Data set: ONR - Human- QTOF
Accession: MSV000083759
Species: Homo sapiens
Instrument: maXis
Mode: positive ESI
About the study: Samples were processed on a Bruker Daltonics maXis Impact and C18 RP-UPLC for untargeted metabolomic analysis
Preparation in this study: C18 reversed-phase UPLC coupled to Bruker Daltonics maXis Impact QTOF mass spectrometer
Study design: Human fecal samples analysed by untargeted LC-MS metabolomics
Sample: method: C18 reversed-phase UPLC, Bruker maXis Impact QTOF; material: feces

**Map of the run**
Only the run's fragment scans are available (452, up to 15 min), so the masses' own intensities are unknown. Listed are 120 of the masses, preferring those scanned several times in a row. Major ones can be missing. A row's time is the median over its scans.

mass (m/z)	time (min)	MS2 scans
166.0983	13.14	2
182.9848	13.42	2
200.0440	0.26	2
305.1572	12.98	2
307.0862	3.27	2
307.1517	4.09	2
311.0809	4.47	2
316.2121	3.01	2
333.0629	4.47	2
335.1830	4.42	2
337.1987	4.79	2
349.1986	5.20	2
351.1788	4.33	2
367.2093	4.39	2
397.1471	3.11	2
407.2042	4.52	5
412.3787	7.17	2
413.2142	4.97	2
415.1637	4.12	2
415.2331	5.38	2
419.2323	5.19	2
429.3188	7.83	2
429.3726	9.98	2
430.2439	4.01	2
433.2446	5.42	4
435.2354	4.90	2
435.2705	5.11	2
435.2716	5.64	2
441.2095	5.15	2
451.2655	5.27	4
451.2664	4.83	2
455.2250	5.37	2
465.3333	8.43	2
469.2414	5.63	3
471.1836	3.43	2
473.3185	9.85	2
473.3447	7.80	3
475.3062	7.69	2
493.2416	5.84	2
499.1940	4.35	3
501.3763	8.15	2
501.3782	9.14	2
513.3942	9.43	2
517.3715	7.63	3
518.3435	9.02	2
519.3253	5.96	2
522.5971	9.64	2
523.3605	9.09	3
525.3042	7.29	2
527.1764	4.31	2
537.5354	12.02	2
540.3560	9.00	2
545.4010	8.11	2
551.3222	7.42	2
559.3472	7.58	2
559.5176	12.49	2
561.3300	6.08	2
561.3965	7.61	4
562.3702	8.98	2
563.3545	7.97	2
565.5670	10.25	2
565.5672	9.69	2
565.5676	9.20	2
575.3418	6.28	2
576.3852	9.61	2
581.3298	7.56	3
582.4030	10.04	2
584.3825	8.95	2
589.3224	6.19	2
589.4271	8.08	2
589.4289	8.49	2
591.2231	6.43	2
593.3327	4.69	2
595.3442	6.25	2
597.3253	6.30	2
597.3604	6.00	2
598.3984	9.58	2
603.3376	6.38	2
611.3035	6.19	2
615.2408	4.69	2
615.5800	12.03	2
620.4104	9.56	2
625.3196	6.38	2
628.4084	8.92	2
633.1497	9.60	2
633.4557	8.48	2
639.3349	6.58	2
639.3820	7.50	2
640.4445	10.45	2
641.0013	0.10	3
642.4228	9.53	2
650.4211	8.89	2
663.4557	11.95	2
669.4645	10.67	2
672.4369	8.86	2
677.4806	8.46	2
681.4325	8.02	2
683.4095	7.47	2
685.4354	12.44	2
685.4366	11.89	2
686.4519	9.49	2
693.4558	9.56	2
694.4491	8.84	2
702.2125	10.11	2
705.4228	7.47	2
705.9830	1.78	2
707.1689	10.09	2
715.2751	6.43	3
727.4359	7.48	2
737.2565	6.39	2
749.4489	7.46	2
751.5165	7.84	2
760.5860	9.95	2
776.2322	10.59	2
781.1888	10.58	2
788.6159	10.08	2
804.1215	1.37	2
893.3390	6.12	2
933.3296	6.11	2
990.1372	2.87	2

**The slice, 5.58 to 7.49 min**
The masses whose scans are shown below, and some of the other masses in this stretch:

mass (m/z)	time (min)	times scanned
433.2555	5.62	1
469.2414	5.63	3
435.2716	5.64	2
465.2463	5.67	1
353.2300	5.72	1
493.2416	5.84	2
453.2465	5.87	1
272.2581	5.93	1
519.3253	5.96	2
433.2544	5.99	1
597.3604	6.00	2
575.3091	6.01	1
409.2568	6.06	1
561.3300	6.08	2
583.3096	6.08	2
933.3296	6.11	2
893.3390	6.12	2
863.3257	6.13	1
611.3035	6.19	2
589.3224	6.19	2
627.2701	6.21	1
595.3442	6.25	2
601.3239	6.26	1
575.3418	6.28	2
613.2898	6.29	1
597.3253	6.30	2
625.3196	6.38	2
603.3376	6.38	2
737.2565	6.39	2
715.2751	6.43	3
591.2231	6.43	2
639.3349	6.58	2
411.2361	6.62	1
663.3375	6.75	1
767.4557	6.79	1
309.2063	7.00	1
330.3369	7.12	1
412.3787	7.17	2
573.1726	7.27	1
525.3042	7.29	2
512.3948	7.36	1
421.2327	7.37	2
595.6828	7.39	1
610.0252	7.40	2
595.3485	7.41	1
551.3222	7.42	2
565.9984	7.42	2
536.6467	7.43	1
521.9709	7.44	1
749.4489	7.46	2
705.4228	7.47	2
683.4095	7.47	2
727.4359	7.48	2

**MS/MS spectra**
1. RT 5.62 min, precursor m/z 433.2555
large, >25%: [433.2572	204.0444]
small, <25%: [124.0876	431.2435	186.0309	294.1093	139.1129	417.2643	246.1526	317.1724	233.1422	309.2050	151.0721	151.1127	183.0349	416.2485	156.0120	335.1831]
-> Small ions: 151.1127 C10H15O+, 139.1129 C9H15O+.

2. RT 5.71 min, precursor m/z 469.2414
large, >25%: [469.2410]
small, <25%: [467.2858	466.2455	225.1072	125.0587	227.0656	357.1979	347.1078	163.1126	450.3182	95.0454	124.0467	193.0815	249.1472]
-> The ion is C22H38NaO9+. A better scan would help confirm this.

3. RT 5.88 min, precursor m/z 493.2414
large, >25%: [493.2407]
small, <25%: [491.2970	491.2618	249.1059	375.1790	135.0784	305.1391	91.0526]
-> Best ion formula, uncertain: C24H38NaO9+. Another ion of the same compound would help confirm this.

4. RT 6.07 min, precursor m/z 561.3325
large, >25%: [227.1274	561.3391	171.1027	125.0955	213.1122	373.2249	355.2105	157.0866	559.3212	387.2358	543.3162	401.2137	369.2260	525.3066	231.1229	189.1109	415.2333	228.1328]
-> Small ions: 157.0866 C8H13O3+.

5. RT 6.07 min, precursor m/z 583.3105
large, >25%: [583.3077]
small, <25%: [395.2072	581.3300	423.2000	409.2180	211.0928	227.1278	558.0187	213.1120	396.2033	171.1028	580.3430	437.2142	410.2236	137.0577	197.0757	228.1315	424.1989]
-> Best ion formula, uncertain: C28H48NaO11+.
Assigned peaks:
- 137.0577 C6H10NaO2+
- 171.1028 C9H15O3+
- 211.0928 C9H16NaO4+
- 213.1120 C11H17O4+
- 227.1278 C12H19O4+
- 409.2180 C20H34NaO7+
- 423.2000 C20H32NaO8+
- 437.2142 C21H34NaO8+
- 583.3077 C28H48NaO11+ (precursor)

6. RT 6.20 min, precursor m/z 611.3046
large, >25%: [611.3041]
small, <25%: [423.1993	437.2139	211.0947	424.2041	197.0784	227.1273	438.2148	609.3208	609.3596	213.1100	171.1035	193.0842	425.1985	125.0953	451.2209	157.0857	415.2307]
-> Best ion formula, uncertain: C29H48NaO12+.
Assigned peaks:
- 125.0953 C8H13O+
- 157.0857 C8H13O3+
- 193.0842 C9H14NaO3+
- 197.0784 C8H14NaO4+
- 211.0947 C9H16NaO4+
- 213.1100 C9H18NaO4+
- 425.1985 C16H34NaO11+
- 451.2209 C20H35O11+
- 611.3041 C29H48NaO12+ (precursor)

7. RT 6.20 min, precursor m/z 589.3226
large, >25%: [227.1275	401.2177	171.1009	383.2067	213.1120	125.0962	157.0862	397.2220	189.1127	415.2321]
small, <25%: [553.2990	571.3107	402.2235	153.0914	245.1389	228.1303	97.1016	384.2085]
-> Best ion formula, uncertain: C29H49O12+.
Assigned peaks:
- 97.1016 C7H13+
- 125.0962 C8H13O+
- 153.0914 C9H13O2+
- 157.0862 C8H13O3+
- 171.1009 C9H15O3+
- 189.1127 C9H17O4+
- 213.1120 C11H17O4+
- 227.1275 C12H19O4+
- 245.1389 C12H21O5+
- 383.2067 C20H31O7+
- 397.2220 C21H33O7+
- 401.2177 C20H33O8+
- 415.2321 C21H35O8+
- 553.2990 C29H45O10+ loss of 2 H2O
- 571.3107 C29H47O11+ loss of H2O

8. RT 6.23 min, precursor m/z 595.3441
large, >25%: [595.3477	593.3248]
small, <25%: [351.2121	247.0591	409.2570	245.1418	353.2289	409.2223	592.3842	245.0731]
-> The ion is C30H52NaO10+. A better scan would help confirm this.

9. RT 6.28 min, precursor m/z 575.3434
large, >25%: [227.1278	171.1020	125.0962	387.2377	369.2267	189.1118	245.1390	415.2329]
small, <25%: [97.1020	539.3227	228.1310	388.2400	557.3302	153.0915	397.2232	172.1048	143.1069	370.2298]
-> Best ion formula, uncertain: C29H51O11+.
Assigned peaks:
- 97.1020 C7H13+
- 125.0962 C8H13O+
- 143.1069 C8H15O2+
- 153.0915 C9H13O2+
- 171.1020 C9H15O3+
- 189.1118 C9H17O4+
- 227.1278 C12H19O4+
- 245.1390 C12H21O5+
- 369.2267 C20H33O6+
- 387.2377 C20H35O7+
- 397.2232 C21H33O7+
- 415.2329 C21H35O8+
- 539.3227 C29H47O9+ loss of 2 H2O
- 557.3302 C29H49O10+ loss of H2O

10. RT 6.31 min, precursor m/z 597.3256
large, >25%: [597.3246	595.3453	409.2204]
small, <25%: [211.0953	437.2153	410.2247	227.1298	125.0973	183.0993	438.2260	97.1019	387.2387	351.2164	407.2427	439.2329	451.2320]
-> The ion is C29H50NaO11+.

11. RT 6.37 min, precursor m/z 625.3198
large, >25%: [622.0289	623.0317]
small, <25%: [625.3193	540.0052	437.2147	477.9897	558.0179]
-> Best ion formula, uncertain: C30H50NaO12+. A better scan would help confirm this. Much of the strong signal is not assigned to this ion.

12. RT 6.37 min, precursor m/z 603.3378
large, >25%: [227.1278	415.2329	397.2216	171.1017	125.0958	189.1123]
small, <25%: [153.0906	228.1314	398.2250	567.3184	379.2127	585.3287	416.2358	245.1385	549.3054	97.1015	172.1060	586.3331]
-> Best ion formula, uncertain: C30H51O12+.
Assigned peaks:
- 97.1015 C7H13+
- 125.0958 C8H13O+
- 153.0906 C9H13O2+
- 171.1017 C9H15O3+
- 189.1123 C9H17O4+
- 227.1278 C12H19O4+
- 245.1385 C12H21O5+
- 379.2127 C21H31O6+
- 397.2216 C21H33O7+
- 415.2329 C21H35O8+
- 549.3054 C30H45O9+ loss of 3 H2O
- 567.3184 C30H47O10+ loss of 2 H2O
- 585.3287 C30H49O11+ loss of H2O

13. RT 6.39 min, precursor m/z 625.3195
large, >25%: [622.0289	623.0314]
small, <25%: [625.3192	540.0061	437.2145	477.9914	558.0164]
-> Best ion formula, uncertain: C30H50NaO12+. A better scan would help confirm this. Much of the strong signal is not assigned to this ion.

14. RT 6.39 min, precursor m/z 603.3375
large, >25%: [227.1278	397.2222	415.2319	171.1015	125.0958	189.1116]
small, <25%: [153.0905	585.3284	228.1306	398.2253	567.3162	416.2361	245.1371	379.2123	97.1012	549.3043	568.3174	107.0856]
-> Best ion formula, uncertain: C30H51O12+.
Assigned peaks:
- 97.1012 C7H13+
- 107.0856 C8H11+
- 125.0958 C8H13O+
- 153.0905 C9H13O2+
- 171.1015 C9H15O3+
- 189.1116 C9H17O4+
- 227.1278 C12H19O4+
- 245.1371 C12H21O5+
- 379.2123 C21H31O6+
- 397.2222 C21H33O7+
- 415.2319 C21H35O8+
- 549.3043 C30H45O9+ loss of 3 H2O
- 567.3162 C30H47O10+ loss of 2 H2O
- 585.3284 C30H49O11+ loss of H2O

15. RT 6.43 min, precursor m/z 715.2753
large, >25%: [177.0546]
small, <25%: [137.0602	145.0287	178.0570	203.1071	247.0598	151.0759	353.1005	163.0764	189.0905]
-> Best ion formula, uncertain: C40H43O12+. Confidence 0.88.
Assigned peaks:
- 137.0602 C8H9O2+
- 145.0287 C9H5O2+
- 151.0759 C9H11O2+
- 163.0764 C10H11O2+
- 177.0546 C10H9O3+
- 189.0905 C12H13O2+
- 203.1071 C13H15O2+
- 247.0598 C13H11O5+
- 353.1005 C20H17O6+

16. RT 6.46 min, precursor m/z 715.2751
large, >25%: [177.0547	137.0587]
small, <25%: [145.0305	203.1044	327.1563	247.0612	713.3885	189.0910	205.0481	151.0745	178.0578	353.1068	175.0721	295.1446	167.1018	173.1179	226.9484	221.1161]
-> C40H43O12+; most likely C40H42O12 as [M+H]+. No structure assigned. Confidence 0.85.
Assigned peaks:
- 137.0587 C8H9O2+
- 151.0745 C9H11O2+
- 173.1179 C9H17O3+
- 177.0547 C10H9O3+
- 189.0910 C12H13O2+
- 205.0481 C11H9O4+
- 221.1161 C13H17O3+
- 247.0612 C13H11O5+
- 353.1068 C13H21O11+

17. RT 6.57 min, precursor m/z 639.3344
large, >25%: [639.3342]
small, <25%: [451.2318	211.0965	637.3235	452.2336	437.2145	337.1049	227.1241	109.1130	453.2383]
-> Best ion formula, uncertain: C31H52NaO12+.
Assigned peaks:
- 211.0965 C11H15O4+
- 227.1241 C10H20NaO4+
- 639.3342 C31H52NaO12+ (precursor)

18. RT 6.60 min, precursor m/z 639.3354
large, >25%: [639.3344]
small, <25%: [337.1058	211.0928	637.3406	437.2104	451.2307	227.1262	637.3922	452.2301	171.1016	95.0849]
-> Best ion formula, uncertain: C31H52NaO12+.
Assigned peaks:
- 95.0849 C7H11+
- 171.1016 C9H15O3+
- 211.0928 C9H16NaO4+
- 639.3344 C31H52NaO12+ (precursor)

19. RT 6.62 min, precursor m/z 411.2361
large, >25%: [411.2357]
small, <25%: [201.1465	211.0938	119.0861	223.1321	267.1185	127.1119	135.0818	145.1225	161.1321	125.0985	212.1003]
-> The ion is C20H36NaO7+. Confidence 1.00.
Assigned peaks:
- 119.0861 C9H11+
- 127.1119 C8H15O+
- 145.1225 C8H17O2+
- 161.1321 C12H17+
- 211.0938 C9H16NaO4+
- 267.1185 C12H20NaO5+
- 411.2357 C20H36NaO7+ (precursor)

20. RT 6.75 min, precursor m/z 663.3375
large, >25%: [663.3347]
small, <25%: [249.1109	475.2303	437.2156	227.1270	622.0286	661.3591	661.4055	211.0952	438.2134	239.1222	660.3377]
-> Best ion formula, uncertain: C33H52NaO12+. Confidence 0.57.

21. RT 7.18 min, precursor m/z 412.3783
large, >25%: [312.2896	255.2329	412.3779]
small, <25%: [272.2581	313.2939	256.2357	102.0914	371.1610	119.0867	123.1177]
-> C25H50NO3+; most likely C25H49NO3 as [M+H]+. No structure assigned. Confidence 0.88. Class: Fatty Acyls.
Assigned peaks:
- 102.0914 C5H12NO+
- 119.0867 C9H11+
- 123.1177 C9H15+
- 255.2329 C16H31O2+
- 272.2581 C16H34NO2+
- 312.2896 C19H38NO2+
- 412.3779 C25H50NO3+ (precursor)
Chance of each structure for C25H49NO3 [M+H]+:
- CCCCCCCCCCCCCC(=O)OCCN1C(C)(C)CC(O)CC1(C)C (in silico), p=0.18
- none of these, p=0.82

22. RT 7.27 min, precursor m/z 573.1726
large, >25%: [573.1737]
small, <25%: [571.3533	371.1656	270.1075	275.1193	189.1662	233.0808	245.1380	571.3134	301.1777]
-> Best ion formula, uncertain: C30H30NaO10+. A better scan would help confirm this.

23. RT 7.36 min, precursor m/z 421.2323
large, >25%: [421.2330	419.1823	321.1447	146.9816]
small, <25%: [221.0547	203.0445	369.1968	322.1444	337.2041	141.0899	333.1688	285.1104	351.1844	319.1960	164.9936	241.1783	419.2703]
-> The ion is C18H39NaO7P+. Confidence 0.97. Class: Organic phosphoric acids and derivatives. A better scan would help confirm this.
Assigned peaks:
- 146.9816 C2H5NaO4P+
- 203.0445 C6H13NaO4P+
- 221.0547 C6H15NaO5P+
- 285.1104 C10H22O7P+
- 321.1447 C12H27NaO6P+
- 421.2330 C18H39NaO7P+ (precursor)

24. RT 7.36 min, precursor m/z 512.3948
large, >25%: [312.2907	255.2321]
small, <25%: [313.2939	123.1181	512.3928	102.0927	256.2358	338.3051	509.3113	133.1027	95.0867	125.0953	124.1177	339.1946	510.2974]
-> C29H54NO6+; most likely C29H53NO6 as [M+H]+. No structure assigned. Confidence 0.74.
Assigned peaks:
- 95.0867 C7H11+
- 123.1181 C9H15+
- 125.0953 C8H13O+
- 255.2321 C16H31O2+
- 312.2907 C19H38NO2+
- 338.3051 C21H40NO2+
- 512.3928 C29H54NO6+ (precursor)
Chance of each structure for C29H53NO6 [M+H]+:
- CCCCCCCCCCCCCC(=O)OCCN1C(C)(C)CC(OC(=O)CCC(=O)O)CC1(C)C (in silico), p=0.17
- none of these, p=0.83

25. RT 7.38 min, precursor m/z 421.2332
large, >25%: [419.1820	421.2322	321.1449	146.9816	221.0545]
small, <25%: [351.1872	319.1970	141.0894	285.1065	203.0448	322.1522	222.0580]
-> The ion is C18H39NaO7P+. Confidence 0.97. Class: Organic phosphoric acids and derivatives. A better scan would help confirm this.
Assigned peaks:
- 141.0894 C6H14NaO2+
- 146.9816 C2H5NaO4P+
- 203.0448 C6H13NaO4P+
- 221.0545 C6H15NaO5P+
- 321.1449 C12H27NaO6P+
- 421.2322 C18H39NaO7P+ (precursor)

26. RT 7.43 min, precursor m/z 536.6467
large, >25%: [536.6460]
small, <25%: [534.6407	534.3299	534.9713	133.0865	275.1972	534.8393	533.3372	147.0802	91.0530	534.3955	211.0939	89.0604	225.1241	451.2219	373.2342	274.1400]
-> Likely inorganic or metal-containing ion. A better scan would help confirm this. Confidence 0.77.

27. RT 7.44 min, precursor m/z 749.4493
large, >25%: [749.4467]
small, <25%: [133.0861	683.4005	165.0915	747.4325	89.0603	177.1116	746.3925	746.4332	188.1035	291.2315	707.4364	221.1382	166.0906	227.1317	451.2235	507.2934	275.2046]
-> Mass differences fit C2H2O to 707.4364. Small ions: 89.0603 C4H9O2+. Commonly read as 89.0603 (polyethylene glycol unit), though other structures fit.

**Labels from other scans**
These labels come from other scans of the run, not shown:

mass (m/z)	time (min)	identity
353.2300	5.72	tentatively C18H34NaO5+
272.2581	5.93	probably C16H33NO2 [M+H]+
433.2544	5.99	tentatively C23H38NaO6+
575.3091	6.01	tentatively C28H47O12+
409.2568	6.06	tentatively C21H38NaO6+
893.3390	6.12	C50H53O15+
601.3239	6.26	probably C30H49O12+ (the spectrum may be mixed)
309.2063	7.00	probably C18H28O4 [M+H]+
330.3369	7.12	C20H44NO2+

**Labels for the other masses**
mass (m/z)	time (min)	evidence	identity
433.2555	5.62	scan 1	no label
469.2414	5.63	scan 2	probably C22H38NaO9+
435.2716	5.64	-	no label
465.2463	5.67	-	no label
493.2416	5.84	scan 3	tentatively C24H38NaO9+
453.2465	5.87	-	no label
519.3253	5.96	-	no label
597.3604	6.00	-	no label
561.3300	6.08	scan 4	no label
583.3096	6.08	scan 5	tentatively C28H48NaO11+
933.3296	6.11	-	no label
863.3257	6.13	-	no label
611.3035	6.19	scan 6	tentatively C29H48NaO12+
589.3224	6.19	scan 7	tentatively C29H49O12+
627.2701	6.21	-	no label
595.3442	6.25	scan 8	probably C30H52NaO10+
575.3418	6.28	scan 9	tentatively C29H51O11+
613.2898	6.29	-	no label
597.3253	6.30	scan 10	probably C29H50NaO11+
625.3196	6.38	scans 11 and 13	tentatively C30H50NaO12+ (the spectrum may be mixed)
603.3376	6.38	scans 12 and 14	tentatively C30H51O12+
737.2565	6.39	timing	probably [M+Na]+ of the molecule that gives 715.2751 (C40H42O12)
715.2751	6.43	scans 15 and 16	probably C40H42O12 [M+H]+
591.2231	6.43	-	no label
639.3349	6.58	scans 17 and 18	tentatively C31H52NaO12+
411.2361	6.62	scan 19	C20H36NaO7+
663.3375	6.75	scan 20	tentatively C33H52NaO12+
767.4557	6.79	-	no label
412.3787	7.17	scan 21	probably C25H49NO3 [M+H]+
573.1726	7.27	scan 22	tentatively C30H30NaO10+
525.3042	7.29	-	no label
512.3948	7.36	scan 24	probably C29H53NO6 [M+H]+
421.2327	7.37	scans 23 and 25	probably C18H39NaO7P+
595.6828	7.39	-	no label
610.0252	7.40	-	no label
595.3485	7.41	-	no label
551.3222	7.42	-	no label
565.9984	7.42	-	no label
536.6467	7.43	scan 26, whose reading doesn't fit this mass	no label
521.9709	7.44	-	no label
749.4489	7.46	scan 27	no label
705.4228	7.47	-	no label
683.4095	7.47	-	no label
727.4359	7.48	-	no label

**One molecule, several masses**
- At 6.43 min, 2 masses probably come from one molecule, C40H42O12: 715.2751 [M+H]+ and 737.2565 [M+Na]+.